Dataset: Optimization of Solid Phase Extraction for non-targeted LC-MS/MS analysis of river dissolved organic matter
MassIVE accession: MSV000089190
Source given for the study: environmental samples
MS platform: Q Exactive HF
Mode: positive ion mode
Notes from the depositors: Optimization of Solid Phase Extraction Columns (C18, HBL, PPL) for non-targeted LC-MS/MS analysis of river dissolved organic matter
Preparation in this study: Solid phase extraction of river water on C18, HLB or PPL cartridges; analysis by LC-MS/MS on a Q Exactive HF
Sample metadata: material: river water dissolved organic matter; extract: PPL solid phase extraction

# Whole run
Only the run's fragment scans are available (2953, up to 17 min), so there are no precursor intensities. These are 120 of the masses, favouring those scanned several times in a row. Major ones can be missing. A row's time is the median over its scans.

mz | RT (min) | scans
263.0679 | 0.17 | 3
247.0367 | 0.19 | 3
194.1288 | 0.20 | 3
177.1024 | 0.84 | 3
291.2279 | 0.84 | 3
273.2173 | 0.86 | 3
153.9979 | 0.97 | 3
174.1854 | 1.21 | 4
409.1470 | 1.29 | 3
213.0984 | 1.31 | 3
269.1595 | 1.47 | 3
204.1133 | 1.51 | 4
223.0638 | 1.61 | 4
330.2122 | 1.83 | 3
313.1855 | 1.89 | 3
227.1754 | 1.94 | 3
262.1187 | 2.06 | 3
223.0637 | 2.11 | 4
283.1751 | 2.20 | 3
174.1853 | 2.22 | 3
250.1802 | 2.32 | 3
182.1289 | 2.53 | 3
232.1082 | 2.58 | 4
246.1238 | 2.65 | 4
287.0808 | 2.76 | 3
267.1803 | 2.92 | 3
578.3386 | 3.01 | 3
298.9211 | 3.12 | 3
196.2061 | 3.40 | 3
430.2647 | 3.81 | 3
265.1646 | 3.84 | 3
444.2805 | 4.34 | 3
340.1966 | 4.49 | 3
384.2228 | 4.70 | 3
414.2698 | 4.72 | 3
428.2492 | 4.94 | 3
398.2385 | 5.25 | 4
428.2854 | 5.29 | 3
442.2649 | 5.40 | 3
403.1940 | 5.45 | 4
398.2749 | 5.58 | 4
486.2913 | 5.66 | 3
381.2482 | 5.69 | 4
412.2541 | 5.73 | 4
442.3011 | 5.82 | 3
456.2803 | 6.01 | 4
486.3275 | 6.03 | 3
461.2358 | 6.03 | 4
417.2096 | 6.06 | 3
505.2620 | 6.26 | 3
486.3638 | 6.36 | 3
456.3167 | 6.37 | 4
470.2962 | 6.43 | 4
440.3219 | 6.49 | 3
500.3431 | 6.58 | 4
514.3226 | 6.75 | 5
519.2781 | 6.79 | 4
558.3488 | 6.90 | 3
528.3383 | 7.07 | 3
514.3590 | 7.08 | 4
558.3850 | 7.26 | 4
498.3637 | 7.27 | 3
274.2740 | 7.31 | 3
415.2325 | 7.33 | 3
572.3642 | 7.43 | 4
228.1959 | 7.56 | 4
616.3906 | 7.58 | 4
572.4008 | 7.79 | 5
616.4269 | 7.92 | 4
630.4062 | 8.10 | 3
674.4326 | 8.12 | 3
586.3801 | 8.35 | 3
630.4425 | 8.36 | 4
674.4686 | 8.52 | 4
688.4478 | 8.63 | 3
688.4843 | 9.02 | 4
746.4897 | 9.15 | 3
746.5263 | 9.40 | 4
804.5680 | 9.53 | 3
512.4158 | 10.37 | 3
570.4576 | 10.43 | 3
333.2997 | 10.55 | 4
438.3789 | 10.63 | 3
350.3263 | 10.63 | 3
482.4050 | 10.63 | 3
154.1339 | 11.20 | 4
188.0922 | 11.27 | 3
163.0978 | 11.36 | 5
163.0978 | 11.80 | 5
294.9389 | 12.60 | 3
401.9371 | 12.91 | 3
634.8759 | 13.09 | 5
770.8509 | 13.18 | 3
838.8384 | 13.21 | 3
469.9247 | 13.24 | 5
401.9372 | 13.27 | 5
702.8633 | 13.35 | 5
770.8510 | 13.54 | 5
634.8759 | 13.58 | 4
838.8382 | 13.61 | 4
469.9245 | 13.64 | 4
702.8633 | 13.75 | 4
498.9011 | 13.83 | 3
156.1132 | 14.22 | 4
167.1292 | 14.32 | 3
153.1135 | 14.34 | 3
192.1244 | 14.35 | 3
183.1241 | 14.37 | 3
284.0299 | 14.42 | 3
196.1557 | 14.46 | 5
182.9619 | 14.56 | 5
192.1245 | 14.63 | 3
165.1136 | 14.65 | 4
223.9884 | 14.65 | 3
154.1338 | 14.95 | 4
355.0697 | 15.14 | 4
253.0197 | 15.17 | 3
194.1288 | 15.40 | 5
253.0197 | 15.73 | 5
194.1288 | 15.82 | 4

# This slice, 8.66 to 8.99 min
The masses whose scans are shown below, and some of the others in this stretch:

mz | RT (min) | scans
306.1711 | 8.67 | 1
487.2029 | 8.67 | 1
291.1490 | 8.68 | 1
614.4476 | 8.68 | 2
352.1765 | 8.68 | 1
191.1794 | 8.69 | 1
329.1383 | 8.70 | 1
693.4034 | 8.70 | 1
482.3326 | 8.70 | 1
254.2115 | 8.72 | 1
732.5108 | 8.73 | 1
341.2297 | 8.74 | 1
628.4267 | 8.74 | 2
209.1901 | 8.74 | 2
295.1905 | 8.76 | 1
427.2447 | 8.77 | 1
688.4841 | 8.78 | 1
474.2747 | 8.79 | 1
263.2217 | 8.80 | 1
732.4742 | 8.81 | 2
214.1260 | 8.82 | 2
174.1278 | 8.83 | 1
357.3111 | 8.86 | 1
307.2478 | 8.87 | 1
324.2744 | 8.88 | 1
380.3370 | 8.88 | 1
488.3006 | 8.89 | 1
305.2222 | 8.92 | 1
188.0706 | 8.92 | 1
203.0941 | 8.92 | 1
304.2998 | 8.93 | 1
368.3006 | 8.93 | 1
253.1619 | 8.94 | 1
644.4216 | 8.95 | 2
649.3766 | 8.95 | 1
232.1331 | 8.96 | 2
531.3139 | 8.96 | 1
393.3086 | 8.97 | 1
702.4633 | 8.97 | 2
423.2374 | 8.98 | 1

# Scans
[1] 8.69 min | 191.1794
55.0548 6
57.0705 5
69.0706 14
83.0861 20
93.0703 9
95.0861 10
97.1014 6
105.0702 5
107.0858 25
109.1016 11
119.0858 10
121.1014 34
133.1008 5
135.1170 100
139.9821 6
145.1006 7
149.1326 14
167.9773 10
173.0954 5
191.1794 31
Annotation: The ion is C14H23+. Estimated probability 1.00.
Peaks: 191.1794: C14H23+ (precursor); 149.1326: C11H17+ loss of C3H6; 135.1170: C10H15+ loss of C4H8; 133.1008: C10H13+ loss of C4H10; 121.1014: C9H13+ loss of C5H10; 119.0858: C9H11+ loss of C5H12; 109.1016: C8H13+ loss of C6H10; 107.0858: C8H11+ loss of C6H12; 105.0702: C8H9+ loss of C6H14; 97.1014: C7H13+ loss of C7H10; 95.0861: C7H11+ loss of C7H12; 93.0703: C7H9+ loss of C7H14; 83.0861: C6H11+; 69.0706: C5H9+; 57.0705: C4H9+; 55.0548: C4H7+

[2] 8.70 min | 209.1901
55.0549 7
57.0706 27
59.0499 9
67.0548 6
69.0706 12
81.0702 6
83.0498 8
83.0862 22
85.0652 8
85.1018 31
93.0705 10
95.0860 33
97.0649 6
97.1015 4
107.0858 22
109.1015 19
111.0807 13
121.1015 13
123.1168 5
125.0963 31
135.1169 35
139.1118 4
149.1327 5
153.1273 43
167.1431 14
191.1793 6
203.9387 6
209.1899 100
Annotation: The ion is C14H25O+. Estimated probability 1.00.
Peaks: 209.1899: C14H25O+ (precursor); 191.1793: C14H23+ loss of H2O; 167.1431: C11H19O+ loss of C3H6; 153.1273: C10H17O+ loss of C4H8; 149.1327: C11H17+ loss of C3H8O; 139.1118: C9H15O+ loss of C5H10; 135.1169: C10H15+ loss of C4H10O; 125.0963: C8H13O+ loss of C6H12; 123.1168: C9H15+ loss of C5H10O; 121.1015: C9H13+ loss of C5H12O; 111.0807: C7H11O+ loss of C7H14; 109.1015: C8H13+; 107.0858: C8H11+; 97.1015: C7H13+; 97.0649: C6H9O+; 95.0860: C7H11+; 93.0705: C7H9+; 85.1018: C6H13+; 85.0652: C5H9O+; 83.0862: C6H11+; 83.0498: C5H7O+; 81.0702: C6H9+; 69.0706: C5H9+; 67.0548: C5H7+; 59.0499: C3H7O+; 57.0706: C4H9+; 55.0549: C4H7+

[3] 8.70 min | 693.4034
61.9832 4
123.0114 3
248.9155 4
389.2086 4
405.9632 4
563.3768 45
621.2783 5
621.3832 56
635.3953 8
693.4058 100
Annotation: C32H62NaO14+; most likely C32H62O14 as [M+Na]+. No structure assigned. Estimated probability 0.82. Class: Carboxylic acids and derivatives. This ion alone may not settle the call.
Peaks: 693.4058: C32H62NaO14+ (precursor); 621.3832: C29H58NaO12+ loss of C3H4O2; 563.3768: C27H56NaO10+

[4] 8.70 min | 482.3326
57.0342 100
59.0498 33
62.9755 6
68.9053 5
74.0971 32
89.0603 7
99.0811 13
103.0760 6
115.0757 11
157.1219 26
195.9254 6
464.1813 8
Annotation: Ion formula probably C23H48NO9+. This ion alone may not settle the call. Estimated probability 0.59.
Peaks: 157.1219: C9H17O2+; 115.0757: C6H11O2+; 103.0760: C5H11O2+; 99.0811: C6H11O+; 89.0603: C4H9O2+; 74.0971: C4H12N+; 59.0498: C3H7O+; 57.0342: C3H5O+

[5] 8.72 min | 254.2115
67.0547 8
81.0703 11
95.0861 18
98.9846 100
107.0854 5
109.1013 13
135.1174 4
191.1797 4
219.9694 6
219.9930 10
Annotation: The ion is C15H28NO2+. A better scan would help confirm this. Some main peaks are unassigned, so the spectrum may be mixed.

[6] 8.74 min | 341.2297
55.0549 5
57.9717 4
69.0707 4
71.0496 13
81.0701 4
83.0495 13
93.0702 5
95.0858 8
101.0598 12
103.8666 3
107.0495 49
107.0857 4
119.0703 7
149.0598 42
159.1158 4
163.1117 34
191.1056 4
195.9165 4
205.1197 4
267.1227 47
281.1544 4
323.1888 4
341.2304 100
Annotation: Small ions: 119.0703 C5H11O3+, 107.0857 C8H11+, 107.0495 C7H7O+, 101.0598 C5H9O2+, 95.0858 C7H11+, 93.0702 C7H9+, 83.0495 C5H7O+, 81.0701 C6H9+, 71.0496 C4H7O+.

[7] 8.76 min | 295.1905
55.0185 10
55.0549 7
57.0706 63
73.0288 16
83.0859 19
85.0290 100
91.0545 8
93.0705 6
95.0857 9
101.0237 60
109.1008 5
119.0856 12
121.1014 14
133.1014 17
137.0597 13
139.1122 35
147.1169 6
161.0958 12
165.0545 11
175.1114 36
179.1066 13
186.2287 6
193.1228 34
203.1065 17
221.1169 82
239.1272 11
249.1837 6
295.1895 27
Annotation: C17H27O4+; most likely C17H26O4 as [M+H]+. No structure assigned. Estimated probability 0.88.
Peaks: 295.1895: C17H27O4+ (precursor); 239.1272: C13H19O4+ loss of C4H8; 221.1169: C13H17O3+ loss of C4H10O; 193.1228: C12H17O2+; 179.1066: C11H15O2+; 175.1114: C12H15O+; 165.0545: C9H9O3+; 161.0958: C11H13O+; 147.1169: C11H15+; 139.1122: C9H15O+; 137.0597: C8H9O2+; 133.1014: C10H13+; 121.1014: C9H13+; 119.0856: C9H11+; 109.1008: C8H13+; 101.0237: C4H5O3+; 95.0857: C7H11+; 93.0705: C7H9+; 91.0545: C7H7+; 85.0290: C4H5O2+; 83.0859: C6H11+; 73.0288: C3H5O2+; 57.0706: C4H9+; 55.0549: C4H7+; 55.0185: C3H3O+

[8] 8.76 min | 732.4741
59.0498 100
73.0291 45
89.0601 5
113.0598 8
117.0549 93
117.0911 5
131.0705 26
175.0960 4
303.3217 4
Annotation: Small ions: 131.0705 C6H11O3+, 117.0549 C5H9O3+, 113.0598 C6H9O2+, 89.0601 C4H9O2+.

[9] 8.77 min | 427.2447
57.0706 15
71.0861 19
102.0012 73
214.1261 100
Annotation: Ion formula probably C22H39N2O2S2+. Estimated probability 0.89.
Peaks: 214.1261: C11H20NOS+; 102.0012: C3H4NOS+; 71.0861: C5H11+; 57.0706: C4H9+

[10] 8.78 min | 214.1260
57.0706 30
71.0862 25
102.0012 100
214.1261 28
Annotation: C11H19NOS, seen as [M+H]+; assigned to Octhilinone, CCCCCCCCn1sccc1=O. Estimated probability 0.97.
Possible structures for C11H19NOS [M+H]+ (probability): Octhilinone, CCCCCCCCn1sccc1=O, p=0.97; none of these, p=0.03
Peaks: 214.1261: C11H20NOS+ (precursor); 102.0012: C3H4NOS+; 71.0862: C5H11+; 57.0706: C4H9+

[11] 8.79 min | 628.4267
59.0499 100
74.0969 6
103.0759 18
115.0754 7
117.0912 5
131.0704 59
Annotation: C30H62NO12+; most likely C30H58O12 as [M+NH4]+. No structure assigned. Estimated probability 0.98.
Peaks: 131.0704: C6H11O3+; 117.0912: C6H13O2+; 115.0754: C6H11O2+; 103.0759: C5H11O2+; 59.0499: C3H7O+

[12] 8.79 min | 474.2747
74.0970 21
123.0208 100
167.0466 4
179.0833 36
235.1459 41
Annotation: Ranked ion formulas (unconfirmed): C20H46NO7P2+ 0.68. Under C20H46NO7P2+: peaks explained: 235.1459 C11H24O3P+, 179.0833 C7H16O3P+, 167.0466 C5H12O4P+, 123.0208 C3H8O3P+, 74.0970 C4H12N+.

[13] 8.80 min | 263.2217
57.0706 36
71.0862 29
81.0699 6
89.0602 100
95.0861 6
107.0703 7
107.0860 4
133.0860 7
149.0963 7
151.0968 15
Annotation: [M+H]+ of C14H30O4; best candidate, uncertain: 2-[2-(2-octoxyethoxy)ethoxy]ethanol, CCCCCCCCOCCOCCOCCO. Estimated probability 0.70. Class: Organooxygen compounds.
Possible structures for C14H30O4 [M+H]+ (probability): 2-[2-(2-octoxyethoxy)ethoxy]ethanol, CCCCCCCCOCCOCCOCCO, p=0.70; 2-[2-[2-(2-ethylhexoxy)ethoxy]ethoxy]ethanol, CCCCC(CC)COCCOCCOCCO, p=0.04; none of these, p=0.26
Peaks: 151.0968: C6H15O4+; 107.0860: C8H11+; 107.0703: C4H11O3+; 95.0861: C7H11+; 81.0699: C6H9+; 71.0862: C5H11+; 57.0706: C4H9+

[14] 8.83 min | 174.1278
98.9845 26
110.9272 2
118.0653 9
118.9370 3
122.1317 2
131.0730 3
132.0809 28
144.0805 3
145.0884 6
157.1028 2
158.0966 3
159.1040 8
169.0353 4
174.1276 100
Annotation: C12H16N+; most likely C12H15N as [M+H]+. No structure assigned. Estimated probability 0.94.
Possible structures for C12H15N [M+H]+ (probability): 2,2,4-Trimethyl-1,2-dihydroquinoline, CC1=CC(C)(C)Nc2ccccc21, p=0.29; none of these, p=0.71
Peaks: 174.1276: C12H16N+ (precursor); 159.1040: C11H13N+•; 158.0966: C11H12N+ loss of CH4; 145.0884: C10H11N+•; 144.0805: C10H10N+ loss of C2H6; 132.0809: C9H10N+ loss of C3H6; 118.0653: C8H8N+ loss of C4H8

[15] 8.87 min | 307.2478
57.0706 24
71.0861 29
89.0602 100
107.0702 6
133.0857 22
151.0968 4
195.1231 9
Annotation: [M+H]+ of C16H34O5, probably CCCCCCCCOCCOCCOCCOCCO. Estimated probability 0.82.
Possible structures for C16H34O5 [M+H]+ (probability): CCCCCCCCOCCOCCOCCOCCO, p=0.82; none of these, p=0.18
Peaks: 195.1231: C8H19O5+; 151.0968: C6H15O4+; 133.0857: C6H13O3+; 107.0702: C4H11O3+; 89.0602: C4H9O2+; 71.0861: C5H11+; 57.0706: C4H9+

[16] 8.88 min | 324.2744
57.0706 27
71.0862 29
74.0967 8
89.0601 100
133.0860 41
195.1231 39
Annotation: Appears at about the same time as scan 15, and the two masses fit one molecule, C16H34O5, as [M+H]+ there and [M+NH4]+ here. [M+NH4]+ of C16H34O5; best candidate, uncertain: CCCCCCCCOCCOCCOCCOCCO. Estimated probability 0.62. Class: Organooxygen compounds.
Possible structures for C16H34O5 [M+NH4]+ (probability): CCCCCCCCOCCOCCOCCOCCO, p=0.62; none of these, p=0.38
Peaks: 195.1231: C8H19O5+; 133.0860: C6H13O3+; 89.0601: C4H9O2+; 71.0862: C5H11+; 57.0706: C4H9+

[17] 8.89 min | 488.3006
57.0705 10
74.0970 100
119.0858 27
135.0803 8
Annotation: Small ions: 135.0803 C9H11O+, 119.0858 C9H11+.

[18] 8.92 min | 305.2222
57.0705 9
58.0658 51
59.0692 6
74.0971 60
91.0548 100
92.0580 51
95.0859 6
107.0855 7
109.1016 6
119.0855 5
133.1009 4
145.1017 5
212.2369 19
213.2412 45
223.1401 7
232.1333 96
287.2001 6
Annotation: Small ions: 119.0855 C9H11+, 109.1016 C8H13+, 107.0855 C8H11+, 95.0859 C7H11+, 91.0548 C7H7+. Possible markers: 91.0548 (benzyl or tropylium).

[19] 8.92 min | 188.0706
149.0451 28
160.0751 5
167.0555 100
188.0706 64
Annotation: Reads as siloxane background ion. May be an in-source fragment. Estimated probability 0.95.

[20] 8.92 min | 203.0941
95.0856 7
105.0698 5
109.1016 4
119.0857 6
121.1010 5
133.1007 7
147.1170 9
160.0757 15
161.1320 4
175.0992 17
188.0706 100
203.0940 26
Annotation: Neutral losses: CO to 175.0992. Small ions: 160.0757 C10H10NO+, 95.0856 C7H11+.

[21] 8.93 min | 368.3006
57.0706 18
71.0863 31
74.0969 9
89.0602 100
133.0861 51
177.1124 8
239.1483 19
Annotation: [M+NH4]+ of C18H38O6, probably 3,6,9,12,15-Pentaoxatricosan-1-ol, CCCCCCCCOCCOCCOCCOCCOCCO. Estimated probability 0.70.
Possible structures for C18H38O6 [M+NH4]+ (probability): 3,6,9,12,15-Pentaoxatricosan-1-ol, CCCCCCCCOCCOCCOCCOCCOCCO, p=0.70; none of these, p=0.30
Peaks: 239.1483: C10H23O6+; 177.1124: C8H17O4+; 133.0861: C6H13O3+; 89.0602: C4H9O2+; 71.0863: C5H11+; 57.0706: C4H9+

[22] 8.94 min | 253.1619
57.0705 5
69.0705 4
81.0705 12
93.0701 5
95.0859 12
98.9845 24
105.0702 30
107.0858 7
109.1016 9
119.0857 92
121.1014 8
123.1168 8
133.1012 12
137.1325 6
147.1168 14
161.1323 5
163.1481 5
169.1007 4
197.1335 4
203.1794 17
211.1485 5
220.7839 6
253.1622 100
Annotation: Ion formula probably C15H25OS+. Estimated probability 0.85.
Peaks: 253.1622: C15H25OS+ (precursor); 203.1794: C15H23+ loss of H2OS; 163.1481: C12H19+ loss of C3H6OS; 161.1323: C12H17+ loss of C3H8OS; 147.1168: C11H15+; 137.1325: C10H17+; 133.1012: C10H13+; 123.1168: C9H15+; 121.1014: C9H13+; 119.0857: C9H11+; 109.1016: C8H13+; 107.0858: C8H11+; 105.0702: C8H9+; 95.0859: C7H11+; 93.0701: C7H9+; 81.0705: C6H9+; 69.0705: C5H9+; 57.0705: C4H9+

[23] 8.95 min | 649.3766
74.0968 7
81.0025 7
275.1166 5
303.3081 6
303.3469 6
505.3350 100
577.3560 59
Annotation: C30H58NaO13+; most likely C30H58O13 as [M+Na]+. No structure assigned. This ion alone may not settle the call. Estimated probability 0.83.
Peaks: 577.3560: C27H54NaO11+ loss of C3H4O2; 505.3350: C24H50NaO9+

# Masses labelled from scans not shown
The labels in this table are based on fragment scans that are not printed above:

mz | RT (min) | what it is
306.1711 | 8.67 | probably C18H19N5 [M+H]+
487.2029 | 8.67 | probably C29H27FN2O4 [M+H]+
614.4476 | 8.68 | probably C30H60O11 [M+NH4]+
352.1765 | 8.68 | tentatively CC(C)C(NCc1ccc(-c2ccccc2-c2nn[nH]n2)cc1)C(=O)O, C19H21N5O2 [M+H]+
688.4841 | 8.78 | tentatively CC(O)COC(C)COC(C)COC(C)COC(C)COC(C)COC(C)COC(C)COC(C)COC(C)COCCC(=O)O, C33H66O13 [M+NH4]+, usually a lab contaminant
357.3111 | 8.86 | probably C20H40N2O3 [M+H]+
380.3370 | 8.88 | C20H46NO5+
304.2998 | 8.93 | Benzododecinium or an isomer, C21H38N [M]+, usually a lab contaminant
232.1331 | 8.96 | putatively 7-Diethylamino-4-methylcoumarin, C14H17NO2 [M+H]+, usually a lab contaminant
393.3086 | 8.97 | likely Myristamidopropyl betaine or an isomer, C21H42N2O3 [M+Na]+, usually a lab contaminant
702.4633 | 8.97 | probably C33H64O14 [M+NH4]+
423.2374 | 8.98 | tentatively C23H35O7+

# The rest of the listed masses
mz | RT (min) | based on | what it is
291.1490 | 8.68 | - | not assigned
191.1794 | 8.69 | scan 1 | C14H23+
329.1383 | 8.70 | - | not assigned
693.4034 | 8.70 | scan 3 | probably C32H62O14 [M+Na]+
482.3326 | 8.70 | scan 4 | tentatively C23H48NO9+
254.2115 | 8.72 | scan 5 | probably C15H28NO2+ (the spectrum may be mixed)
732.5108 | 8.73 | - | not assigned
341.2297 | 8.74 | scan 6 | not assigned
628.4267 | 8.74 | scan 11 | probably C30H58O12 [M+NH4]+
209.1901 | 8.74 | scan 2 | C14H25O+
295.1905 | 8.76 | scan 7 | probably C17H26O4 [M+H]+
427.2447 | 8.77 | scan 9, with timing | probably [2M+H]+ of the molecule that gives 214.1260 (Octhilinone), usually a lab contaminant
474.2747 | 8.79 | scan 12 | not assigned
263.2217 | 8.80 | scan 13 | tentatively 2-[2-(2-octoxyethoxy)ethoxy]ethanol, C14H30O4 [M+H]+, usually a lab contaminant
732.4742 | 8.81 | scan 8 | not assigned
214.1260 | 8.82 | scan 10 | Octhilinone, C11H19NOS [M+H]+, usually a lab contaminant
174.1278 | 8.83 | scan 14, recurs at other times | probably C12H15N [M+H]+ (perhaps background, or a peak's tail)
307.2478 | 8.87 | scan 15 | likely CCCCCCCCOCCOCCOCCOCCO, C16H34O5 [M+H]+, usually a lab contaminant
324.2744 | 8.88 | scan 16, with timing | probably [M+NH4]+ of the molecule that gives 307.2478 (likely CCCCCCCCOCCOCCOCCOCCO), usually a lab contaminant
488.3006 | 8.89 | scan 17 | not assigned
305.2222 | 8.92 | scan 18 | not assigned
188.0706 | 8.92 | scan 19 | probably a siloxane background ion
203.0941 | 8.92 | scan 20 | not assigned
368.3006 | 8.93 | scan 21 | likely 3,6,9,12,15-Pentaoxatricosan-1-ol, C18H38O6 [M+NH4]+, usually a lab contaminant
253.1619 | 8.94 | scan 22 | tentatively C15H25OS+
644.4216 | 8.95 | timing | probably [M+NH4]+ of the molecule that gives 649.3766 (C30H58O13)
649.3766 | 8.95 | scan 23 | probably C30H58O13 [M+Na]+
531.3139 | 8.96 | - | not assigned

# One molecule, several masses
- At 8.82 min, 2 masses probably come from one molecule, Octhilinone (C11H19NOS), usually a lab contaminant: 214.1260 [M+H]+ and 427.2447 [2M+H]+.
- At 8.87 min, 2 masses probably come from one molecule, likely CCCCCCCCOCCOCCOCCOCCO (C16H34O5), usually a lab contaminant: 307.2478 [M+H]+ and 324.2744 [M+NH4]+.
- At 8.95 min, 2 masses probably come from one molecule, C30H58O13: 649.3766 [M+Na]+ and 644.4216 [M+NH4]+.